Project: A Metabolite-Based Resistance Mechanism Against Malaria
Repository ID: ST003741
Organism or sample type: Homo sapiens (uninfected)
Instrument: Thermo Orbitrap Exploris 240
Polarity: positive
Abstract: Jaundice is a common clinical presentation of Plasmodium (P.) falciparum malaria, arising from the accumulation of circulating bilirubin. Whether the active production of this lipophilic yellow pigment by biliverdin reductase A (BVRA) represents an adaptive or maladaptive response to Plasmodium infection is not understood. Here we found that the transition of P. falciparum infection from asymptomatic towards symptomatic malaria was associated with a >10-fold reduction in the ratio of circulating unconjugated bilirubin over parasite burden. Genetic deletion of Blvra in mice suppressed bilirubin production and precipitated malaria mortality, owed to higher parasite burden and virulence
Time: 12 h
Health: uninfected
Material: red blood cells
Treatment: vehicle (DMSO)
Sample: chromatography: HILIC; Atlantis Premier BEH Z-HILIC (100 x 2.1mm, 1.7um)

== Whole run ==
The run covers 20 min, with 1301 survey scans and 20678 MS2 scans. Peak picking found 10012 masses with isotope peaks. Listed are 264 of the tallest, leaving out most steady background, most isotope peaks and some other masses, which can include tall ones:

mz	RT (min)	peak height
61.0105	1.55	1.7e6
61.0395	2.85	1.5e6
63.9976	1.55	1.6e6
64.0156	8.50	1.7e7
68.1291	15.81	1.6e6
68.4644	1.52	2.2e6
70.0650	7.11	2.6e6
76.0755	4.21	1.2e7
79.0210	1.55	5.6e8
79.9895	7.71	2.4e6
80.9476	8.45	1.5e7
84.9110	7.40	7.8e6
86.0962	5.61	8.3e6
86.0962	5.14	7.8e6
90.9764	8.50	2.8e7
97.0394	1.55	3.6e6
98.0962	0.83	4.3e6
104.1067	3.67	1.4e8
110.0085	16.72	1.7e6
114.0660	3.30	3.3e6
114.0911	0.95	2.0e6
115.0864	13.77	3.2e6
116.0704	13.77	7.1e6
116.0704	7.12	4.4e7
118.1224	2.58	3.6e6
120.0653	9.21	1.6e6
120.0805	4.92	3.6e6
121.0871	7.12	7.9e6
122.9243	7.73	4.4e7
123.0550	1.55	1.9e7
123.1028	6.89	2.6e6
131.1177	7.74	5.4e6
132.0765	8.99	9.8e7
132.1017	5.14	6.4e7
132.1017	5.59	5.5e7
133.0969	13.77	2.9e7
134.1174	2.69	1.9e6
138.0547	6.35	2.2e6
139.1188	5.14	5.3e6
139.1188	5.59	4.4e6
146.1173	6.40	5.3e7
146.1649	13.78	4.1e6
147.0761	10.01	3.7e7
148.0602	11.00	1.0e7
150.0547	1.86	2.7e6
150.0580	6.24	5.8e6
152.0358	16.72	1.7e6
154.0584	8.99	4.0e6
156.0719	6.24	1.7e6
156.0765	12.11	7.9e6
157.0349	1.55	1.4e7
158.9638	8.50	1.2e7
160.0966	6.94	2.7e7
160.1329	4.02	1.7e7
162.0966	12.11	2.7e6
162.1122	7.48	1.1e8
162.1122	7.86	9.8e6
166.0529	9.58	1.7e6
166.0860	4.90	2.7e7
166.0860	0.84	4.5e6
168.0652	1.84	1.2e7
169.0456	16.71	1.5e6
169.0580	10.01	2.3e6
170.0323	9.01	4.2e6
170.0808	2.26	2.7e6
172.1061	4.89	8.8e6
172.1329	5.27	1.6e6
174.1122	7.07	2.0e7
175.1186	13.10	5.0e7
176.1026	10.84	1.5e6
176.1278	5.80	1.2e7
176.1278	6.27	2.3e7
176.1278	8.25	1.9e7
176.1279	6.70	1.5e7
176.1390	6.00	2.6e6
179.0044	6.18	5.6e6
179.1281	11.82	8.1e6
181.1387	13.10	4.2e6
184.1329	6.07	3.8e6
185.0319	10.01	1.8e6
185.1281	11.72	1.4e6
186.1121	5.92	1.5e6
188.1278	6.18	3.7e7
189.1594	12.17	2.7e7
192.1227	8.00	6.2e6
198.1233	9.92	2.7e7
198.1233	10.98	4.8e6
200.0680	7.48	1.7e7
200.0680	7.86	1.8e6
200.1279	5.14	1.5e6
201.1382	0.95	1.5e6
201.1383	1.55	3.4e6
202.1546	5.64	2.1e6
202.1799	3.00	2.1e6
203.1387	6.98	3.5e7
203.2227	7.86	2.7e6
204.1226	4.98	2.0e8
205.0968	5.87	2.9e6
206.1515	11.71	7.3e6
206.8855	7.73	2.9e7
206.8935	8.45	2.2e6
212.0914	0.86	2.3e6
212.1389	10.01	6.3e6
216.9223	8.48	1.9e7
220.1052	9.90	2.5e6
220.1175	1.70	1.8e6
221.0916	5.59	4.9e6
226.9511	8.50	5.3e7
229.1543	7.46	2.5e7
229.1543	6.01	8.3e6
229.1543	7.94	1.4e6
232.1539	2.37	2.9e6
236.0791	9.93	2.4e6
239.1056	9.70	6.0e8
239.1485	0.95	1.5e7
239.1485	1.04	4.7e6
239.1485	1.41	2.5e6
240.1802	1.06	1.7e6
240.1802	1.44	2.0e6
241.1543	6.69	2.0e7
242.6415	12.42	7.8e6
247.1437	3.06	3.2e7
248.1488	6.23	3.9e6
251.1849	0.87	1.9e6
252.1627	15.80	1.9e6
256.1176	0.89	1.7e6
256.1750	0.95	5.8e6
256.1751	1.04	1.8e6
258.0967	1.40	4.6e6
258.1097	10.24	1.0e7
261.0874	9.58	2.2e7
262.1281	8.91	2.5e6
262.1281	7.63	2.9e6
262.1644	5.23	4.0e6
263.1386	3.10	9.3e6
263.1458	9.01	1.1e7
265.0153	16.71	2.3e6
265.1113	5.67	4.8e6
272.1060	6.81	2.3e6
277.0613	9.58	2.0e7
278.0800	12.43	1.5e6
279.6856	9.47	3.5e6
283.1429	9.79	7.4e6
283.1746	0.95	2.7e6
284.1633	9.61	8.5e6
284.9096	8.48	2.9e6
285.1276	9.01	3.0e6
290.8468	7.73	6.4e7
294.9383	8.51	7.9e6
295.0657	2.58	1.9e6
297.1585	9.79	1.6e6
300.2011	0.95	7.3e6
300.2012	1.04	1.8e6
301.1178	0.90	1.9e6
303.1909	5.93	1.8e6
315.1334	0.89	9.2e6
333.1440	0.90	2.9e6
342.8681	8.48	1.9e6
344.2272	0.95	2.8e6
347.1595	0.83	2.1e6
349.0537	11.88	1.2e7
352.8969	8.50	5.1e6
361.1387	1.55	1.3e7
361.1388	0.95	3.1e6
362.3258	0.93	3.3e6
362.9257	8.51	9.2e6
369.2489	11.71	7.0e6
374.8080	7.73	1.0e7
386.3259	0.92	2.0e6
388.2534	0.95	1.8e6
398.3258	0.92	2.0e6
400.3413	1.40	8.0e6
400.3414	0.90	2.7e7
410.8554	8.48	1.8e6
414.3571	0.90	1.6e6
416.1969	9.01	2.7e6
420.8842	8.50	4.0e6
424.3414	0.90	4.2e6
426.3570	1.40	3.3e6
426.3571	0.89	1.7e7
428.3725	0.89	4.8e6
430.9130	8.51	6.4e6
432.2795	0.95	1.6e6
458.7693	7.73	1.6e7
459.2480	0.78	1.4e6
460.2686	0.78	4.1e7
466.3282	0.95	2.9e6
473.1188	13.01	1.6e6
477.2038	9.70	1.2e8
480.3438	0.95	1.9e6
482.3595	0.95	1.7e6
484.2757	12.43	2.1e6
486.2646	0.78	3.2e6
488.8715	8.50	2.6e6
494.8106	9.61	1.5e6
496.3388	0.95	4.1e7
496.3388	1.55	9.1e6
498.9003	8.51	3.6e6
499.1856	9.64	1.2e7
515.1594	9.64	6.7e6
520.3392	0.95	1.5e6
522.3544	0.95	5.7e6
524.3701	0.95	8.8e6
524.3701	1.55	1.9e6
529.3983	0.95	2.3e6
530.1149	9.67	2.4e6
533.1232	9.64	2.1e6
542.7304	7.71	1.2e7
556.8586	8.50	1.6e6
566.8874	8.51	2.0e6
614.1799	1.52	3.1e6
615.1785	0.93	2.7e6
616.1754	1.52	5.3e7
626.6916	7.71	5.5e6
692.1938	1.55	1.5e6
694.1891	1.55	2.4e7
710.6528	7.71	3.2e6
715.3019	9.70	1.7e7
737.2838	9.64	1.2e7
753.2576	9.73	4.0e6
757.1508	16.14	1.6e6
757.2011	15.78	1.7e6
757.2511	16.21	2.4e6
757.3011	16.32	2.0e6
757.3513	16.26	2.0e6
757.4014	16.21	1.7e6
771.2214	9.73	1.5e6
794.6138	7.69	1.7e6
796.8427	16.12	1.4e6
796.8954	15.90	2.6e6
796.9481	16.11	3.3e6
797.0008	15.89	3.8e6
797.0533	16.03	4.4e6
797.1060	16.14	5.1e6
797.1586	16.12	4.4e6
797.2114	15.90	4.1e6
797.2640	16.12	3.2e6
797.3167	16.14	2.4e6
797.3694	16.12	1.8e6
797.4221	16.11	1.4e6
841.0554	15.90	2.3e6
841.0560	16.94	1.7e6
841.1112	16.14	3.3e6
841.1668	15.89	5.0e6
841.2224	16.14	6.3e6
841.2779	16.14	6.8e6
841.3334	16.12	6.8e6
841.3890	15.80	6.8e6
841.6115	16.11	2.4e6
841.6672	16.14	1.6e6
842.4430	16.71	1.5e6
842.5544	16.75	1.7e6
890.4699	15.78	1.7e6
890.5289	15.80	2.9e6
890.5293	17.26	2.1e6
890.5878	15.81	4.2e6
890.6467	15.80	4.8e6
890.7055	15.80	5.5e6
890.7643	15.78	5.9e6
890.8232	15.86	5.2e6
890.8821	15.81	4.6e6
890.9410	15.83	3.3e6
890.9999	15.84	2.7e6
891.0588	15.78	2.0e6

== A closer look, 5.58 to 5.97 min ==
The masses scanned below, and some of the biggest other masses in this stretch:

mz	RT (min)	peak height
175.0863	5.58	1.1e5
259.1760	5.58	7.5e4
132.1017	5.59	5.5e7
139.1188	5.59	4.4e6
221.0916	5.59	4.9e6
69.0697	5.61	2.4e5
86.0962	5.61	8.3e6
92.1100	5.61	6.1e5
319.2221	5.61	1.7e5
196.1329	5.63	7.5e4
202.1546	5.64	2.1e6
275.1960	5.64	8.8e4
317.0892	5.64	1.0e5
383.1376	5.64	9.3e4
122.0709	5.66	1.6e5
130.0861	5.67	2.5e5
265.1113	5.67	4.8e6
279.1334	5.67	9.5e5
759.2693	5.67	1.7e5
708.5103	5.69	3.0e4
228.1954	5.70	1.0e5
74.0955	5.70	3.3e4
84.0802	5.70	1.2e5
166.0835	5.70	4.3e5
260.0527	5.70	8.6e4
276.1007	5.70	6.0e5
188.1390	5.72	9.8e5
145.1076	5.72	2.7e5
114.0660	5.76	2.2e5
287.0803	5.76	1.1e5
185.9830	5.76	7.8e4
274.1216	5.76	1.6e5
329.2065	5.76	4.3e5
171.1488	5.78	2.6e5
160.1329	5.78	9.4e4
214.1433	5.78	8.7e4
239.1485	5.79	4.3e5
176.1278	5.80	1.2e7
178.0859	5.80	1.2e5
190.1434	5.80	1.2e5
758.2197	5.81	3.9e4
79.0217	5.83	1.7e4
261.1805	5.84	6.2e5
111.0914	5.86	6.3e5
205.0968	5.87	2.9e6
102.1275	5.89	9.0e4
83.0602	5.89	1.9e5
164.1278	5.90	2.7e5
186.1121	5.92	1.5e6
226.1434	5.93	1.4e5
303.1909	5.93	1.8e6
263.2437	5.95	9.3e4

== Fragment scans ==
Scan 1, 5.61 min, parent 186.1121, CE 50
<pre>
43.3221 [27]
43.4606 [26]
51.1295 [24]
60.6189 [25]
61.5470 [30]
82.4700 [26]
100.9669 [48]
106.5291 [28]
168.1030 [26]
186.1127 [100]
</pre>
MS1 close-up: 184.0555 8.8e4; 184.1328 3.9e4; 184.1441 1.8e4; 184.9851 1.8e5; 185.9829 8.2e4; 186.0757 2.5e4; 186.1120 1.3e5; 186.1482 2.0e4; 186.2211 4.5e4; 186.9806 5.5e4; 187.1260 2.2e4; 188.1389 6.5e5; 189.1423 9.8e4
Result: Composition C9H16NO3+; not identified further. A better scan would help confirm this. Some main peaks are unassigned, so the spectrum may be mixed. The spectrum may be mixed.

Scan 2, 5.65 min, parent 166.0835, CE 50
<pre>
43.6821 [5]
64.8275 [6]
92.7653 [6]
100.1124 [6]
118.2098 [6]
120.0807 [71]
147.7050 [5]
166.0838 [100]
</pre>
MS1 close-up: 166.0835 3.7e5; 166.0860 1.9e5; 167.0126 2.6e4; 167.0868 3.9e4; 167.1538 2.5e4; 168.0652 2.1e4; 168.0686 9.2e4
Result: Composition C7H13NNaO2+; not identified further. This ion alone may not settle the call.

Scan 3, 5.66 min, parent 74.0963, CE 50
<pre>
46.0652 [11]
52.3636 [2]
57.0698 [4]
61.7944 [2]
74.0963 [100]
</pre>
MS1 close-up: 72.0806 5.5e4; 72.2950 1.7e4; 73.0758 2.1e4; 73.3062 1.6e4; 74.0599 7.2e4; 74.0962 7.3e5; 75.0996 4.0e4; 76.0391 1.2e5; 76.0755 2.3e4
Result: Composition C4H12N+; not identified further. Estimated probability 1.00. Likely class: Organonitrogen compounds. Possibly formed in the source.
Annotated peaks:
74.0963 C4H12N+ precursor
57.0698 C4H9+ loss of NH3
46.0652 C2H8N+ loss of C2H4

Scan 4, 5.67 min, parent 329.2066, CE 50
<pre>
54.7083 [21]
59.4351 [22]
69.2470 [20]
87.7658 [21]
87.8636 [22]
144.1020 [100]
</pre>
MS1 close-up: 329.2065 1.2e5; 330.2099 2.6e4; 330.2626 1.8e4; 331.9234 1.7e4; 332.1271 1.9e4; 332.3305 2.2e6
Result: Best ion formula, uncertain: C16H29N2O5+. A better scan would help confirm this.

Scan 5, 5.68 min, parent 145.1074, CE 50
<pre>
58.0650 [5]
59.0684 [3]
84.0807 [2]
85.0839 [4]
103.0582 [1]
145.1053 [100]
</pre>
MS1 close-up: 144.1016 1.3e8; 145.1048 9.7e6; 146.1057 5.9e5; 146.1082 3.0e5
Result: Fragments with one fitting formula: 58.0650 C3H8N+.

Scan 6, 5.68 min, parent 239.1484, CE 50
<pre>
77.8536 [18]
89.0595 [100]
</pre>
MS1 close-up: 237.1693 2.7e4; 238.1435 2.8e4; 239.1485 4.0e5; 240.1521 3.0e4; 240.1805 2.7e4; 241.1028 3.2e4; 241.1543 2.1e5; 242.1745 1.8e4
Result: [M+H]+ of C10H22O6; a weak lead is pentaethylene glycol, OCCOCCOCCOCCOCCO or something close to it. A better scan would help confirm this. Estimated probability 0.57.
Annotated peaks:
89.0595 C4H9O2+
Chance of each structure for C10H22O6 [M+H]+:
pentaethylene glycol, OCCOCCOCCOCCOCCO, p=34%
none of these, p=66%

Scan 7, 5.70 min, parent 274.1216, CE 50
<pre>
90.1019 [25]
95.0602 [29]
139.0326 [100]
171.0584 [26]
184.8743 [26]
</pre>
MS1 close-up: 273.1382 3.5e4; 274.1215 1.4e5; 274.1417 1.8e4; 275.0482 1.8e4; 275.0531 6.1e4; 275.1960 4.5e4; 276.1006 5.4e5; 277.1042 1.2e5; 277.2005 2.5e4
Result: Tentative formulas, best first: C11H20N3O3S+ 0.66. Top candidate: [M+H]+ of C11H19N3O3S. Under C11H20N3O3S+: fragments: 171.0584 C7H11N2OS+, 139.0326 C6H7N2S+, 95.0602 C5H7N2+, 90.1019 C3H12N3+.

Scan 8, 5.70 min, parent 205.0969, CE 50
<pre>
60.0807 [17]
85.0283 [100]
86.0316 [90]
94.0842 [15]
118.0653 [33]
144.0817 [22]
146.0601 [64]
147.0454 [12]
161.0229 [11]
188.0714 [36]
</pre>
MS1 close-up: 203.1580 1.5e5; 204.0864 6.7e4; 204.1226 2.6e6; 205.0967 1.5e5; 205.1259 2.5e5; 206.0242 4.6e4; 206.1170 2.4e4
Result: [M+H]+ of C11H12N2O2, probably Tryptophan, NC(Cc1c[nH]c2ccccc12)C(=O)O. Estimated probability 0.76. Likely class: Indoles and derivatives. A better scan would help confirm this. The spectrum may be mixed.
Annotated peaks:
188.0714 C11H10NO2+ loss of NH3
146.0601 C9H8NO+ loss of C2H5NO
118.0653 C8H8N+ loss of C3H5NO2
85.0283 C4H5O2+
Chance of each structure for C11H12N2O2 [M+H]+:
Tryptophan, NC(Cc1c[nH]c2ccccc12)C(=O)O, p=76%
none of these, p=24%

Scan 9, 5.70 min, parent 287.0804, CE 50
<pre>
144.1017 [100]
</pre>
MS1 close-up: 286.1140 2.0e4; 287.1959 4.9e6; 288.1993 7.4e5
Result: Best ion formula, uncertain: C9H21O6P2+. A better scan would help confirm this. Some main peaks are unassigned, so the spectrum may be mixed. The spectrum may be mixed.

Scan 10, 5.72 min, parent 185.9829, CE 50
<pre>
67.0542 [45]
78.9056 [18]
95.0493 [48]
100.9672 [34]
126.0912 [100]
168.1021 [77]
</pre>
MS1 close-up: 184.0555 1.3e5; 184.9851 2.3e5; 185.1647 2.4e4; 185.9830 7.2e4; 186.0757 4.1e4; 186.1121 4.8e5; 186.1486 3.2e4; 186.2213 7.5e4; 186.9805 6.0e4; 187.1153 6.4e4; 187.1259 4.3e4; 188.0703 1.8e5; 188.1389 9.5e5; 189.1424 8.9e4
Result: Likely inorganic or metal-containing ion. A better scan would help confirm this. Estimated probability 0.78. The spectrum may be mixed.

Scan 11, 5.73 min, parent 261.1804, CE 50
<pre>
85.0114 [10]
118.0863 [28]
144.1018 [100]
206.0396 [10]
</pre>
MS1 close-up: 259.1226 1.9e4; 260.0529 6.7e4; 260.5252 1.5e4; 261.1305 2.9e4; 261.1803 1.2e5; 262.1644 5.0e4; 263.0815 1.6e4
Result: Likely formula C12H24N2O4 ([M+H]+, ion C12H25N2O4+). Estimated probability 0.72. Likely class: Carboxylic acids and derivatives.
Annotated peaks:
144.1018 C7H14NO2+
118.0863 C5H12NO2+

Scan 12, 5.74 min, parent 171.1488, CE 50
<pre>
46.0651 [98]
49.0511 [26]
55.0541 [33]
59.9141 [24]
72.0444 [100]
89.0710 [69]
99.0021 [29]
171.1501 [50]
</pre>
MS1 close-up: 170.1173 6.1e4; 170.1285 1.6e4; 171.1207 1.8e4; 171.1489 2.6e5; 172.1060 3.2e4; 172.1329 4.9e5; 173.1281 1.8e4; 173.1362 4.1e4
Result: [M+H]+ of C9H18N2O, probably 3-Cyclohexyl-1,1-dimethylurea, CN(C)C(=O)NC1CCCCC1. Estimated probability 0.89. Likely class: Organic carbonic acids and derivatives.
Annotated peaks:
171.1501 C9H19N2O+ precursor
89.0710 C3H9N2O+ loss of C6H10
72.0444 C3H6NO+ loss of C6H13N
55.0541 C4H7+
46.0651 C2H8N+
Chance of each structure for C9H18N2O [M+H]+:
3-Cyclohexyl-1,1-dimethylurea, CN(C)C(=O)NC1CCCCC1, p=89%
none of these, p=11%

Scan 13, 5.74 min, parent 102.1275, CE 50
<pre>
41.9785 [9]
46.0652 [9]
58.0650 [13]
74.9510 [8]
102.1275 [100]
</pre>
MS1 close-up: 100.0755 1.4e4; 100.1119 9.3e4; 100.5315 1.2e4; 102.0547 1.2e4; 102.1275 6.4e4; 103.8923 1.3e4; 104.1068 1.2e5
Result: Likely formula C6H15N ([M+H]+, ion C6H16N+). Estimated probability 0.84. Likely class: Organonitrogen compounds.
Annotated peaks:
102.1275 C6H16N+ precursor
58.0650 C3H8N+ loss of C3H8
46.0652 C2H8N+ loss of C4H8
Chance of each structure for C6H15N [M+H]+:
Triethylamine, CCN(CC)CC, p=35%
1,3-Dimethylbutylamine, CC(C)CC(C)N, p=11%
hexylamine, CCCCCCN, p=6%
none of these, p=48%

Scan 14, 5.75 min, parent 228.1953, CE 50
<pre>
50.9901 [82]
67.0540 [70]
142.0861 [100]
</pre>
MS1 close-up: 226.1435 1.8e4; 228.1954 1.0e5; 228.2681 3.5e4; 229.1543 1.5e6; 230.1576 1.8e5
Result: Best ion formula, uncertain: C13H26NO2+. Estimated probability 0.88.
Annotated peaks:
142.0861 C7H12NO2+ loss of C6H14
67.0540 C5H7+

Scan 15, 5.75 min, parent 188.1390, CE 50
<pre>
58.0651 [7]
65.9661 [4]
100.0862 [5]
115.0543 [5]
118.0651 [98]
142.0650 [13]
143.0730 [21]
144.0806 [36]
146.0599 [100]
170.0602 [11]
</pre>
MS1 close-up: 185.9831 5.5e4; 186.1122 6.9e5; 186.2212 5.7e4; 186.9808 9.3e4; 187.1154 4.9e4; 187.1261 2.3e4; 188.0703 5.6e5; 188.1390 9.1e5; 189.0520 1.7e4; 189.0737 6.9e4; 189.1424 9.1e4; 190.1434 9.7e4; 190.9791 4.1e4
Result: Fragments with one fitting formula: 58.0651 C3H8N+.

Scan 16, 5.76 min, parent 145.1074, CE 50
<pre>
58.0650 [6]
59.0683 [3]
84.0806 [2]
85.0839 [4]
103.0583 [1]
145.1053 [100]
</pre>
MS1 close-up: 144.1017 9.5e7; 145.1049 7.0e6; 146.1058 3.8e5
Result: Fragments with one fitting formula: 58.0650 C3H8N+.

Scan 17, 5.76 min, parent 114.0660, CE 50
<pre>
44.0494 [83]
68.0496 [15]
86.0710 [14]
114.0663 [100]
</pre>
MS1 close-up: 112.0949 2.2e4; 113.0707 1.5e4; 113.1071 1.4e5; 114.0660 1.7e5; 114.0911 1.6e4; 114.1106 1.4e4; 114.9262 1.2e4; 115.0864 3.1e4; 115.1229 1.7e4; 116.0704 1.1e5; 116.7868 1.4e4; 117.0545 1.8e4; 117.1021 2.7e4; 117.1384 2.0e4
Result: [M+H]+ of C4H7N3O, probably Creatinine, CN1CC(=O)NC1=N. Estimated probability 0.85.
Annotated peaks:
114.0663 C4H8N3O+ precursor
86.0710 C3H8N3+ loss of CO
44.0494 C2H6N+ loss of C2H2N2O
Chance of each structure for C4H7N3O [M+H]+:
Creatinine, CN1CC(=O)NC1=N, p=85%
none of these, p=15%

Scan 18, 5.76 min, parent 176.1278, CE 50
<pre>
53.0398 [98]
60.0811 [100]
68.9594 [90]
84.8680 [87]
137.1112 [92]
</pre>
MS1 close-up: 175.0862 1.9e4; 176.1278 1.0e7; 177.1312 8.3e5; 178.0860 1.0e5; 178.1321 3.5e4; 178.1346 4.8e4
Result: Composition C8H18NO3+; not identified further. Some main peaks are unassigned, so the spectrum may be mixed.

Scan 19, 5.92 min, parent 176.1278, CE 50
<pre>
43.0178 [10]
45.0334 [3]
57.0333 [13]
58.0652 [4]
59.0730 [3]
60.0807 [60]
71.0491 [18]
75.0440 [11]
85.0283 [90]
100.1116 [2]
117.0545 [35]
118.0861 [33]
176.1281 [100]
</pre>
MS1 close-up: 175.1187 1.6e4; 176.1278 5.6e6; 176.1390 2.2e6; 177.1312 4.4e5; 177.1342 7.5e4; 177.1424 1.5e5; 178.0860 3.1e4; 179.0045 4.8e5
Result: Level 3: related to the [M+H]+ ion of Carnitine, C[N+](C)(C)CC(O)CC(=O)[O-], with +CH2 (+14.0157 Da). So [M+H]+ of C8H17NO3. Likely change: one more CH2 (methylated form or homolog). The formula is firmer than the structure.
Annotated peaks:
176.1281 C8H18NO3+ precursor
117.0545 C5H9O3+ loss of C3H9N
85.0283 C4H5O2+
75.0440 C3H7O2+
71.0491 C4H7O+
60.0807 C3H10N+
58.0652 C3H8N+
57.0333 C3H5O+
43.0178 C2H3O+

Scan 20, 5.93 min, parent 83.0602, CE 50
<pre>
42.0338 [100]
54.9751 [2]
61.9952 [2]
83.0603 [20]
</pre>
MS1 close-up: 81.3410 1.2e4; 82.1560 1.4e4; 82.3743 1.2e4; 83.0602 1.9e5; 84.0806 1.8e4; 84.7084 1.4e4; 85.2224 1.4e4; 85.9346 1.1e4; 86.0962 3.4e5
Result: Composition C4H7N2+; not identified further. Estimated probability 1.00.
Annotated peaks:
83.0603 C4H7N2+ precursor
42.0338 C2H4N+ loss of C2H3N

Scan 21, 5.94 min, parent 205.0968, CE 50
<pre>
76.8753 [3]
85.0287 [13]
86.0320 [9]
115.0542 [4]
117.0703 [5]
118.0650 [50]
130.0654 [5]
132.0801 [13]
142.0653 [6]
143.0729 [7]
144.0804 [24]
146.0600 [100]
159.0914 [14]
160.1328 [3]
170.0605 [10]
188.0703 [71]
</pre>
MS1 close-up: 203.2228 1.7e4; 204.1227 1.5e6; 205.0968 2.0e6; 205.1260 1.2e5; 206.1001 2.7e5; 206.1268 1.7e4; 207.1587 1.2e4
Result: Level 2: Tryptophan | C11H12N2O2 | [M+H]+ | OC(=O)C(N)Cc1c[nH]c2ccccc12.
Annotated peaks:
188.0703 C11H10NO2+ loss of NH3
170.0605 C11H8NO+ loss of H2O + NH3
159.0914 C10H11N2+ tryptophan immonium
146.0600 C9H8NO+ loss of C2H5NO
144.0804 C10H10N+ loss of CH3NO2
142.0653 C10H8N+ loss of CH5NO2
132.0801 C9H10N+ loss of C2H3NO2
130.0654 C9H8N+ indolylmethyl (quinolinium)
118.0650 C8H8N+ loss of C3H5NO2
117.0703 C9H9+ loss of C2H4N2O2
115.0542 C9H7+ loss of C2H6N2O2

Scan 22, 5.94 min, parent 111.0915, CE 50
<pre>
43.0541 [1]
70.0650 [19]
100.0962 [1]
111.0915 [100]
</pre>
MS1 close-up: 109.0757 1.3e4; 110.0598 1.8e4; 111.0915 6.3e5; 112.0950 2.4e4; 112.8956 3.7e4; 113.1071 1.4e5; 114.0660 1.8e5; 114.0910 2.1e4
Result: Composition C6H11N2+; not identified further. Estimated probability 0.99.
Annotated peaks:
111.0915 C6H11N2+ precursor
70.0650 C4H8N+ loss of C2H3N
43.0541 C3H7+ loss of C3H4N2

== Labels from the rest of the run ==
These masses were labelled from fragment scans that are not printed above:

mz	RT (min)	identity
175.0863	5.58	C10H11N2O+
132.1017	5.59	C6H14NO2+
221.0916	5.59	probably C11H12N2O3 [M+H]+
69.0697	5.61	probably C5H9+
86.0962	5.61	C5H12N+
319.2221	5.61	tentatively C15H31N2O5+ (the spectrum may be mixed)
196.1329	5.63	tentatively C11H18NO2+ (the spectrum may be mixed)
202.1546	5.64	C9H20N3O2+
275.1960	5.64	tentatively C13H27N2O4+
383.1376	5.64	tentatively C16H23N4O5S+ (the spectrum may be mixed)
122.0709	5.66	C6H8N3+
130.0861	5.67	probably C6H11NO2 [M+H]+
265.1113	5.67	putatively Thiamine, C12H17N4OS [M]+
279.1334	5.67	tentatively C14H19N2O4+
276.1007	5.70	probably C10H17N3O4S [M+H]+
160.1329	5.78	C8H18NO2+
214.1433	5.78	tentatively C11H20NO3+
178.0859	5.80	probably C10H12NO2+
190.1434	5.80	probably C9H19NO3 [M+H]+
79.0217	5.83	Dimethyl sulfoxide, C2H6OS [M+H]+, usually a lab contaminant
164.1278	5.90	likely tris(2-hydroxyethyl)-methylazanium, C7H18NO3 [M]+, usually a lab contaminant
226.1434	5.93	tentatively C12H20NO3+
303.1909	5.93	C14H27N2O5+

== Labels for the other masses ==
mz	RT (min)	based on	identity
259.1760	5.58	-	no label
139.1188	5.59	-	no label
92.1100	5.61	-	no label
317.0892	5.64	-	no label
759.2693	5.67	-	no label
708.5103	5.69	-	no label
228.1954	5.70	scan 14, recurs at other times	tentatively C13H26NO2+ (perhaps background, or a peak's tail)
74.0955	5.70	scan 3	C4H12N+
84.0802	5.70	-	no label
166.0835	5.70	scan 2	probably C7H13NNaO2+
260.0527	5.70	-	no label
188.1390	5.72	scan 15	no label
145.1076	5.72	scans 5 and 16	no label
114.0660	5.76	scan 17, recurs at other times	likely Creatinine, C4H7N3O [M+H]+ (perhaps background, or a peak's tail)
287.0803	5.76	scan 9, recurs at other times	tentatively C9H21O6P2+ (the spectrum may be mixed) (perhaps background, or a peak's tail)
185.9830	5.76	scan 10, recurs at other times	probably an inorganic or metal-containing ion (perhaps background, or a peak's tail)
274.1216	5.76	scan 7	no label
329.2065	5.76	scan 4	tentatively C16H29N2O5+
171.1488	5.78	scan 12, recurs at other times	likely 3-Cyclohexyl-1,1-dimethylurea, C9H18N2O [M+H]+ (perhaps background, or a peak's tail)
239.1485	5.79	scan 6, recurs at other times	tentatively pentaethylene glycol or an isomer, C10H22O6 [M+H]+, usually a lab contaminant (perhaps background, or a peak's tail)
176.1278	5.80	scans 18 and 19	probably C8H17NO3 [M+H]+
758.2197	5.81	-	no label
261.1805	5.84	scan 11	probably C12H24N2O4 [M+H]+
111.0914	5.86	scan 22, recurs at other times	C6H11N2+ (perhaps background, or a peak's tail)
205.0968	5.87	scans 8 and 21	likely Tryptophan, C11H12N2O2 [M+H]+ (the spectrum may be mixed)
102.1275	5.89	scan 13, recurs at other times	probably C6H15N [M+H]+ (perhaps background, or a peak's tail)
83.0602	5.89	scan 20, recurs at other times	C4H7N2+ (perhaps background, or a peak's tail)
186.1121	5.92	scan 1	probably C9H16NO3+ (the spectrum may be mixed)
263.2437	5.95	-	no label